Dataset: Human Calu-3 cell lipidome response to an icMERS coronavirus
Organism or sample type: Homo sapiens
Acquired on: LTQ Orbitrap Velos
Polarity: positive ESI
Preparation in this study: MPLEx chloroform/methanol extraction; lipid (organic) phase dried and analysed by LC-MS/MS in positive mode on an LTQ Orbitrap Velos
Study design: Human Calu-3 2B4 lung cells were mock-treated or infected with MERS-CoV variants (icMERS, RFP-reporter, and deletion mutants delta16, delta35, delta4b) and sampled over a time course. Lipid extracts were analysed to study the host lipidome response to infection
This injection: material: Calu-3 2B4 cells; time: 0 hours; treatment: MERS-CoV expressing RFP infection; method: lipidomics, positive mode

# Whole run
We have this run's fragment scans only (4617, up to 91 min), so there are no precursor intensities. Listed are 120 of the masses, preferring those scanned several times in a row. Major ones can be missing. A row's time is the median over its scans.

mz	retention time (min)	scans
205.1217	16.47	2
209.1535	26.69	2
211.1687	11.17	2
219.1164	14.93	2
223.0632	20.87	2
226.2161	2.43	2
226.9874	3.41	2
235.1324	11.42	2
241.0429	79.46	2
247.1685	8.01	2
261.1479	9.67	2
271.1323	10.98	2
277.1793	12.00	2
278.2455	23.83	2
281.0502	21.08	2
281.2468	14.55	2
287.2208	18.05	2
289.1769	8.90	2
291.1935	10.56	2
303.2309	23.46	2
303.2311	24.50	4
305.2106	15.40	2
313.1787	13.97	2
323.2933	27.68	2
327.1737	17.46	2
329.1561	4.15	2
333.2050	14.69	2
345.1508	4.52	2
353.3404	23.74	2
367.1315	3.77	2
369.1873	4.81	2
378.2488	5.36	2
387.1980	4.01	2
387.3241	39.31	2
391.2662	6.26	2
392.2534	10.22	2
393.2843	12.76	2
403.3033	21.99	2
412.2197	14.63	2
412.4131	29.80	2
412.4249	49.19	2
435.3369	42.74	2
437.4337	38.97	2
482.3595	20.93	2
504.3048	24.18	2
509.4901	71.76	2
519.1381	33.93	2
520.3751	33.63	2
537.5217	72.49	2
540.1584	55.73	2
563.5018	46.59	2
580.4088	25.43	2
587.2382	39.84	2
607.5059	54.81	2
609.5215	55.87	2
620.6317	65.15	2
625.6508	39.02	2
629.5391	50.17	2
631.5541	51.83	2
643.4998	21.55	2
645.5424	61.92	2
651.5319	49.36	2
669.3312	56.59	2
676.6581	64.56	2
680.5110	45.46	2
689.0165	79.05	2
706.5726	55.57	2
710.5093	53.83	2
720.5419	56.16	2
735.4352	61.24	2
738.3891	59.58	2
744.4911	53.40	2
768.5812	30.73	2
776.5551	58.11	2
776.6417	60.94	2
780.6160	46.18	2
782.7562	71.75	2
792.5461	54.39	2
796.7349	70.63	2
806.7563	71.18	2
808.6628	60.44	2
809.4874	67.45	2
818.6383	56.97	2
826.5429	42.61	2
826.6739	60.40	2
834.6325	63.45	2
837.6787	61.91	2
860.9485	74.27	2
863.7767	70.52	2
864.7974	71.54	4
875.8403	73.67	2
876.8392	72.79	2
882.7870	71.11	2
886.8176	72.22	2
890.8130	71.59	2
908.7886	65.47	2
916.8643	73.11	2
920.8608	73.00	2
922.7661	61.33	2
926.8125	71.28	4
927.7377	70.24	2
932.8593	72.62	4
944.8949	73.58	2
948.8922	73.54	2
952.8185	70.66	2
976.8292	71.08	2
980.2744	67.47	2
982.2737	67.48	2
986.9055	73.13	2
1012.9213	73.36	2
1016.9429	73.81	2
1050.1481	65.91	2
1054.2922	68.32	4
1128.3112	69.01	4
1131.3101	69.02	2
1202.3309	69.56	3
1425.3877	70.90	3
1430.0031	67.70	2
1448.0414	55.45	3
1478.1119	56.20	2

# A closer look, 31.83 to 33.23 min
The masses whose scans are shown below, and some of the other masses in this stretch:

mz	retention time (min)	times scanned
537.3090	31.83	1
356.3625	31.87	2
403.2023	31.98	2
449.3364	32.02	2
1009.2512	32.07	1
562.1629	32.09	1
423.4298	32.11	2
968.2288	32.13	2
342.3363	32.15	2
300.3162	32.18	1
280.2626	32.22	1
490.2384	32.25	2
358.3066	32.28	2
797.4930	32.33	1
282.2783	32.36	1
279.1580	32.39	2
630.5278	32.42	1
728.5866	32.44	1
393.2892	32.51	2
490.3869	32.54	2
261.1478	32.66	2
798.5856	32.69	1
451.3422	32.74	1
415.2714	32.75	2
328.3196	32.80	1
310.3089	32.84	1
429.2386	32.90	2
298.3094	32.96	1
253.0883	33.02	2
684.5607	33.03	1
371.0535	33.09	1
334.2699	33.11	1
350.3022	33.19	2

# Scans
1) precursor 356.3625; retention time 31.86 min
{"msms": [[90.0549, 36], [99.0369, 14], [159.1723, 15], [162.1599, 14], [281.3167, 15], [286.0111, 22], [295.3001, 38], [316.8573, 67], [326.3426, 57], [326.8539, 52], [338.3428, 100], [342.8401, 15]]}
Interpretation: Low-mass fragments fit 162.1599 C7H20N3O+, 90.0549 C3H8NO2+. Formula: undetermined. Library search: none.

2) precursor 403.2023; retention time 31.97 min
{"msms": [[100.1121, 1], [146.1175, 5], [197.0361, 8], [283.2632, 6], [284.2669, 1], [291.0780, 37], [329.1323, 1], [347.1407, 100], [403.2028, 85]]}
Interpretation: Tentative composition C23H32O4P+.
Ranked candidates for C23H31O4P [M+H]+:
Cc1cc2c(c(C(C)(C)C)c1)OP(=O)(O)Oc1c(cc(C)cc1C(C)(C)C)C2 (27%)
none of these (73%)
Peak formulas, by exact mass:
403.2028: C23H32O4P+ (precursor)
347.1407: C19H24O4P+ loss of C4H8
291.0780: C15H16O4P+
197.0361: C9H10O3P+

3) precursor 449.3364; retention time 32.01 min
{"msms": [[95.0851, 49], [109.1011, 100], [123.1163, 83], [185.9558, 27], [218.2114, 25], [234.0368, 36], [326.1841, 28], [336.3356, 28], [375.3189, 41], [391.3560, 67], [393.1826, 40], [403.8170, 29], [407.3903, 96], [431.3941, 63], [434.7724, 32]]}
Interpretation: Tentative composition C26H45N2O4+.

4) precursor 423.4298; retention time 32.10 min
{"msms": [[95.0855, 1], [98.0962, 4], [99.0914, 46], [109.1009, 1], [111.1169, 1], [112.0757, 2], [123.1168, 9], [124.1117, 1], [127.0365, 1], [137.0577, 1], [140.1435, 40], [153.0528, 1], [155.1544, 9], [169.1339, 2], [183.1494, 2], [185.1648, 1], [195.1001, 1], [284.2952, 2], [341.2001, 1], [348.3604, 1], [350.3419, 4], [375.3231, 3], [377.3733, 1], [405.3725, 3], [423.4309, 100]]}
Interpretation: [M+H]+ of C27H54N2O; a weak lead is N-(2,2,6,6-tetramethylpiperidin-4-yl)octadecanamide, CCCCCCCCCCCCCCCCCC(=O)NC1CC(C)(C)NC(C)(C)C1 or something close to it.
Peak formulas, by exact mass:
423.4309: C27H55N2O+ (precursor)
350.3419: C23H44NO+ loss of C4H11N
183.1494: C10H19N2O+
169.1339: C9H17N2O+
155.1544: C9H19N2+
140.1435: C9H18N+
123.1168: C9H15+
99.0914: C5H11N2+
98.0962: C6H12N+

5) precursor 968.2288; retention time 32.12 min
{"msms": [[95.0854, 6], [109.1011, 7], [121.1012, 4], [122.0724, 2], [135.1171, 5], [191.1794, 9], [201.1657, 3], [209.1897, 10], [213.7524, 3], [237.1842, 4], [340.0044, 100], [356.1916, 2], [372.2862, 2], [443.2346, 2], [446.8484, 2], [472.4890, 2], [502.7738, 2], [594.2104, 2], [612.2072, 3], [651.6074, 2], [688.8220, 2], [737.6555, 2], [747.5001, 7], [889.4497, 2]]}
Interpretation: Low-mass fragments fit 109.1011 C8H13+, 95.0854 C7H11+. Formula: undetermined. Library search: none.

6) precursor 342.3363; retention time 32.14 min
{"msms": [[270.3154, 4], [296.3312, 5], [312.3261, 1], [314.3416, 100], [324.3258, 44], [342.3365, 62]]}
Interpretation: C21H44NO2+; most likely C21H43NO2 as [M+H]+. No structure assigned.
Peak formulas, by exact mass:
342.3365: C21H44NO2+ (precursor)
324.3258: C21H42NO+ loss of H2O
314.3416: C20H44NO+ loss of CO
296.3312: C20H42N+ loss of CH2O2

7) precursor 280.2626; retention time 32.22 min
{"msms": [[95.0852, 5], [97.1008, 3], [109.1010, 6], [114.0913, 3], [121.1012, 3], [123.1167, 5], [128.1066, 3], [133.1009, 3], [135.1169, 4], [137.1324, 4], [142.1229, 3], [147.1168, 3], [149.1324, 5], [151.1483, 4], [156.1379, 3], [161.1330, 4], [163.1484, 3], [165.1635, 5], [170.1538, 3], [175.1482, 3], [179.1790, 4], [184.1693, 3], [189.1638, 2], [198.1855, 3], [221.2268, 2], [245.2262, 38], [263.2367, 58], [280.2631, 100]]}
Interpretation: The ion is C18H34NO+. Likely class: Fatty Acyls.
Peak formulas, by exact mass:
280.2631: C18H34NO+ (precursor)
263.2367: C18H31O+ loss of NH3
245.2262: C18H29+ loss of H2O + NH3
198.1855: C12H24NO+ loss of C6H10
184.1693: C11H22NO+ loss of C7H12
179.1790: C13H23+
170.1538: C10H20NO+
165.1635: C12H21+
163.1484: C12H19+
156.1379: C9H18NO+
151.1483: C11H19+
149.1324: C11H17+
147.1168: C11H15+
142.1229: C8H16NO+
137.1324: C10H17+
135.1169: C10H15+
133.1009: C10H13+
128.1066: C7H14NO+
123.1167: C9H15+
121.1012: C9H13+
114.0913: C6H12NO+
109.1010: C8H13+
97.1008: C7H13+
95.0852: C7H11+

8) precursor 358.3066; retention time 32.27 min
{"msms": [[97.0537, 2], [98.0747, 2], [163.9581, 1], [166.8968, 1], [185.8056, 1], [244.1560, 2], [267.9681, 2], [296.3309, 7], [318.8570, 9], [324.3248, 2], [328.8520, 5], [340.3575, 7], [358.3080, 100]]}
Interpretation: The ion is C22H41NNaO+. Another ion of the same compound would help confirm this.

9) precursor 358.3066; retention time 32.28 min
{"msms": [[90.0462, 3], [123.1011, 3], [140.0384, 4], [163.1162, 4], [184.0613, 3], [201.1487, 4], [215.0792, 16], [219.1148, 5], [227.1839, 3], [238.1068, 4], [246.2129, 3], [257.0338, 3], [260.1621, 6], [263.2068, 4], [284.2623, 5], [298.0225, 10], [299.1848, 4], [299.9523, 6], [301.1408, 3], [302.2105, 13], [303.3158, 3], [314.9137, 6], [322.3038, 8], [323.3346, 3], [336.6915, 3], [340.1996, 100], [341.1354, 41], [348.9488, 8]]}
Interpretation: The ion is C22H41NNaO+. Another ion of the same compound would help confirm this. Some main peaks are unassigned, so the spectrum may be mixed.

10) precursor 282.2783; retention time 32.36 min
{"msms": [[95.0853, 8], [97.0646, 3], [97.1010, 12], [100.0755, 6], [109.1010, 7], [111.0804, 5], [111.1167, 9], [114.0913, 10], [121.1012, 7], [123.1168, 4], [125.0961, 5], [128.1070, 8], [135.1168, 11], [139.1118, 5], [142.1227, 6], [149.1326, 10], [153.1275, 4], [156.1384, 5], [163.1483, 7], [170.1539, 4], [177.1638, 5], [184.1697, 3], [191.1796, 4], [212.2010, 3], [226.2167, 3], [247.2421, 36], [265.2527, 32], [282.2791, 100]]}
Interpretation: Lipid FA 18:1 amide (C18H35NO, [M+H]+), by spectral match. The chain is known only by its carbons and double bonds. (fatty acid amide).
Peak formulas, by exact mass:
282.2791: C18H36NO+ (precursor)
265.2527: C18H33O+ loss of NH3
247.2421: C18H31+ loss of H2O + NH3
226.2167: C14H28NO+ loss of C4H8
212.2010: C13H26NO+ loss of C5H10
184.1697: C11H22NO+ loss of C7H14
170.1539: C10H20NO+
156.1384: C9H18NO+
153.1275: C10H17O+
149.1326: C11H17+
142.1227: C8H16NO+
139.1118: C9H15O+
135.1168: C10H15+
128.1070: C7H14NO+
125.0961: C8H13O+
123.1168: C9H15+
121.1012: C9H13+
114.0913: C6H12NO+
111.1167: C8H15+
111.0804: C7H11O+
109.1010: C8H13+
100.0755: C5H10NO+
97.1010: C7H13+
97.0646: C6H9O+
95.0853: C7H11+

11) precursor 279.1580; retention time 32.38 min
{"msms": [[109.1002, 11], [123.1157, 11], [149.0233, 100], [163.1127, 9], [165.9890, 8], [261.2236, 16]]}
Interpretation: C16H23O4+; most likely C16H22O4 as [M+H]+. No structure assigned. Likely class: Benzene and substituted derivatives. A better scan would help confirm this.
Peak formulas, by exact mass:
163.1127: C11H15O+
149.0233: C8H5O3+
109.1002: C8H13+

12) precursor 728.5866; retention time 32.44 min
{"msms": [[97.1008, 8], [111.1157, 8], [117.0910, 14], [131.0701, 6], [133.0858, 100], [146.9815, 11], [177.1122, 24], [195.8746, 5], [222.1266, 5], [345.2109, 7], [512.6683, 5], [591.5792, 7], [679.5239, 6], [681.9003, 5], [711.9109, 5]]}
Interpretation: [M+NH4]+ of C38H78O11; a weak lead is CCCCCCCCCCCCCCCCCCOCCOCCOCCOCCOCCOCCOCCOCCOCCOCCO or something close to it. Likely class: Organooxygen compounds.
Peak formulas, by exact mass:
131.0701: C6H11O3+
117.0910: C6H13O2+
97.1008: C7H13+

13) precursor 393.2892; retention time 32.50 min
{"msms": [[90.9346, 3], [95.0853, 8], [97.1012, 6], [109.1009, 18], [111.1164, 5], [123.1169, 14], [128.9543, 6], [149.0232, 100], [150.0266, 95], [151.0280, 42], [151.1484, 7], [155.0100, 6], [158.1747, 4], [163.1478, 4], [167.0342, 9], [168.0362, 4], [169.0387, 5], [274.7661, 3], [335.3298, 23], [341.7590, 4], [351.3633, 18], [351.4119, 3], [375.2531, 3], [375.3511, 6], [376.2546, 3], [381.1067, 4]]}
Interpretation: Low-mass fragments fit 151.1484 C11H19+, 123.1169 C9H15+, 111.1164 C8H15+, 109.1009 C8H13+, 97.1012 C7H13+, 95.0853 C7H11+. Formula: undetermined. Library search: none.

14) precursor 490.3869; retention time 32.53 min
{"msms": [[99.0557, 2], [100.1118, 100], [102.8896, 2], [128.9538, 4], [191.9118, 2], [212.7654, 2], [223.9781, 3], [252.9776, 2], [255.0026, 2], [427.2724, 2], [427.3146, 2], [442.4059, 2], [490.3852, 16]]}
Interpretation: Tentative composition C30H52NO4+.
Peak formulas, by exact mass:
490.3852: C30H52NO4+ (precursor)
100.1118: C6H14N+

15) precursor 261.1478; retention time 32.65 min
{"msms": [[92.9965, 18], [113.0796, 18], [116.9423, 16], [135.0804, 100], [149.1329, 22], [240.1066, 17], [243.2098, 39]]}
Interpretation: Tentative composition C16H21O3+.
Ranked candidates for C16H20O3 [M+H]+:
COc1ccc(CC2(C)C(=O)CCCC2=O)cc1C (11%)
none of these (89%)
Peak formulas, by exact mass:
149.1329: C11H17+
135.0804: C9H11O+

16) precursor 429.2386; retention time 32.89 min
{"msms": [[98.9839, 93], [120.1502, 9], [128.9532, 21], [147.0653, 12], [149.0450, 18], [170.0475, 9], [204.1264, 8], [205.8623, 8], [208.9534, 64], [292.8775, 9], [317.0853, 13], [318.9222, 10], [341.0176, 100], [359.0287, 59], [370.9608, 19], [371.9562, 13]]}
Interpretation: Reads as siloxane background ion.

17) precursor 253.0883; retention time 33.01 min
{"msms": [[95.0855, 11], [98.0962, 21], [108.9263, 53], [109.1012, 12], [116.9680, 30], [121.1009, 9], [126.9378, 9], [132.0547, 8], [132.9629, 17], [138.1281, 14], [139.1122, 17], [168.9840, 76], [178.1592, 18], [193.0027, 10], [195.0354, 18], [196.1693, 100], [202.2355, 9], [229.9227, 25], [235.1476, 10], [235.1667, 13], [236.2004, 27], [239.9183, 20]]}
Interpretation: Low-mass fragments fit 139.1122 C9H15O+, 121.1009 C9H13+, 109.1012 C8H13+, 95.0855 C7H11+. Formula: undetermined. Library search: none.

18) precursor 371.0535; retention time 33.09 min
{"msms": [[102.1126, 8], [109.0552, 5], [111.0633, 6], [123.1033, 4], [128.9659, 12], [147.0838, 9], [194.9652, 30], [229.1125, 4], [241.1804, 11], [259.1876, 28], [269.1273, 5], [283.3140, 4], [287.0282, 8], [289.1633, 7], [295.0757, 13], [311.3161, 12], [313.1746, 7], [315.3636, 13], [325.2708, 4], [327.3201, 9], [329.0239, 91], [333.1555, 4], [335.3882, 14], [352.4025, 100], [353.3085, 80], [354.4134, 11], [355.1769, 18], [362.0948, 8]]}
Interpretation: Reads as metal adduct ion. A better scan would help confirm this.

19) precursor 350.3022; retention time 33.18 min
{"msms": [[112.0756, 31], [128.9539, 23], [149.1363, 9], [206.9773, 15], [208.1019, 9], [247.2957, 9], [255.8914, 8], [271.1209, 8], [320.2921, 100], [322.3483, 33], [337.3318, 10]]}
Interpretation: Tentative composition C20H41NNaO2+. Another ion of the same compound would help confirm this.
Peak formulas, by exact mass:
320.2921: C19H39NNaO+ loss of CH2O
112.0756: C6H10NO+

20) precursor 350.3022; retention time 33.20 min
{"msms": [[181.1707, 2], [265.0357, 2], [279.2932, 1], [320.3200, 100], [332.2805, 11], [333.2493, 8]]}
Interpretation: Tentative composition C20H41NNaO2+. Another ion of the same compound would help confirm this. Some main peaks are unassigned, so the spectrum may be mixed.

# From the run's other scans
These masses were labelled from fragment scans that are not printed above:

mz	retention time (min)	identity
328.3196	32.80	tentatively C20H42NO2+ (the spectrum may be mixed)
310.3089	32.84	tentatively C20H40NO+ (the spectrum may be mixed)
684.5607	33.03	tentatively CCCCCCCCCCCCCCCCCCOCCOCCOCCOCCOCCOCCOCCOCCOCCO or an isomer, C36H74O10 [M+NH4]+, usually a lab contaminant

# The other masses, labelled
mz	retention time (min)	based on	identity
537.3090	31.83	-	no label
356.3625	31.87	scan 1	no label
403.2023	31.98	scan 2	tentatively C23H32O4P+
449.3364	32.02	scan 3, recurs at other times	tentatively C26H45N2O4+ (perhaps background, or a peak's tail)
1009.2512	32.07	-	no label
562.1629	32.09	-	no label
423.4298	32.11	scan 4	tentatively N-(2,2,6,6-tetramethylpiperidin-4-yl)octadecanamide or an isomer, C27H54N2O [M+H]+, usually a lab contaminant
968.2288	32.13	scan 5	no label
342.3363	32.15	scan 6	probably C21H43NO2 [M+H]+
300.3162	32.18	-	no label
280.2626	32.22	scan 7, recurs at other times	C18H34NO+ (perhaps background, or a peak's tail)
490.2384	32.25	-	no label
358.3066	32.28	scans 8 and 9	probably C22H41NNaO+
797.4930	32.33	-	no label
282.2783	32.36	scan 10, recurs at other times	putatively FA 18:1 amide, C18H35NO [M+H]+, usually a lab contaminant (perhaps background, or a peak's tail)
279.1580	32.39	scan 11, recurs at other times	probably C16H22O4 [M+H]+ (perhaps background, or a peak's tail)
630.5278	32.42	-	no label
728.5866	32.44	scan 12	tentatively CCCCCCCCCCCCCCCCCCOCCOCCOCCOCCOCCOCCOCCOCCOCCOCCO or an isomer, C38H78O11 [M+NH4]+, usually a lab contaminant
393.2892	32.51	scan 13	no label
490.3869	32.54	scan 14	tentatively C30H52NO4+
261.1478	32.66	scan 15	tentatively C16H21O3+
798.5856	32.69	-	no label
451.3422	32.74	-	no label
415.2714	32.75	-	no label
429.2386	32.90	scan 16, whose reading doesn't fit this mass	no label
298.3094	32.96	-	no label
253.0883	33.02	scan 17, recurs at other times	no label (perhaps background, or a peak's tail)
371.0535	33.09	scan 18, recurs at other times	probably a metal adduct ion (perhaps background, or a peak's tail)
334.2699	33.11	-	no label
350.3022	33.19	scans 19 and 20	tentatively C20H41NNaO2+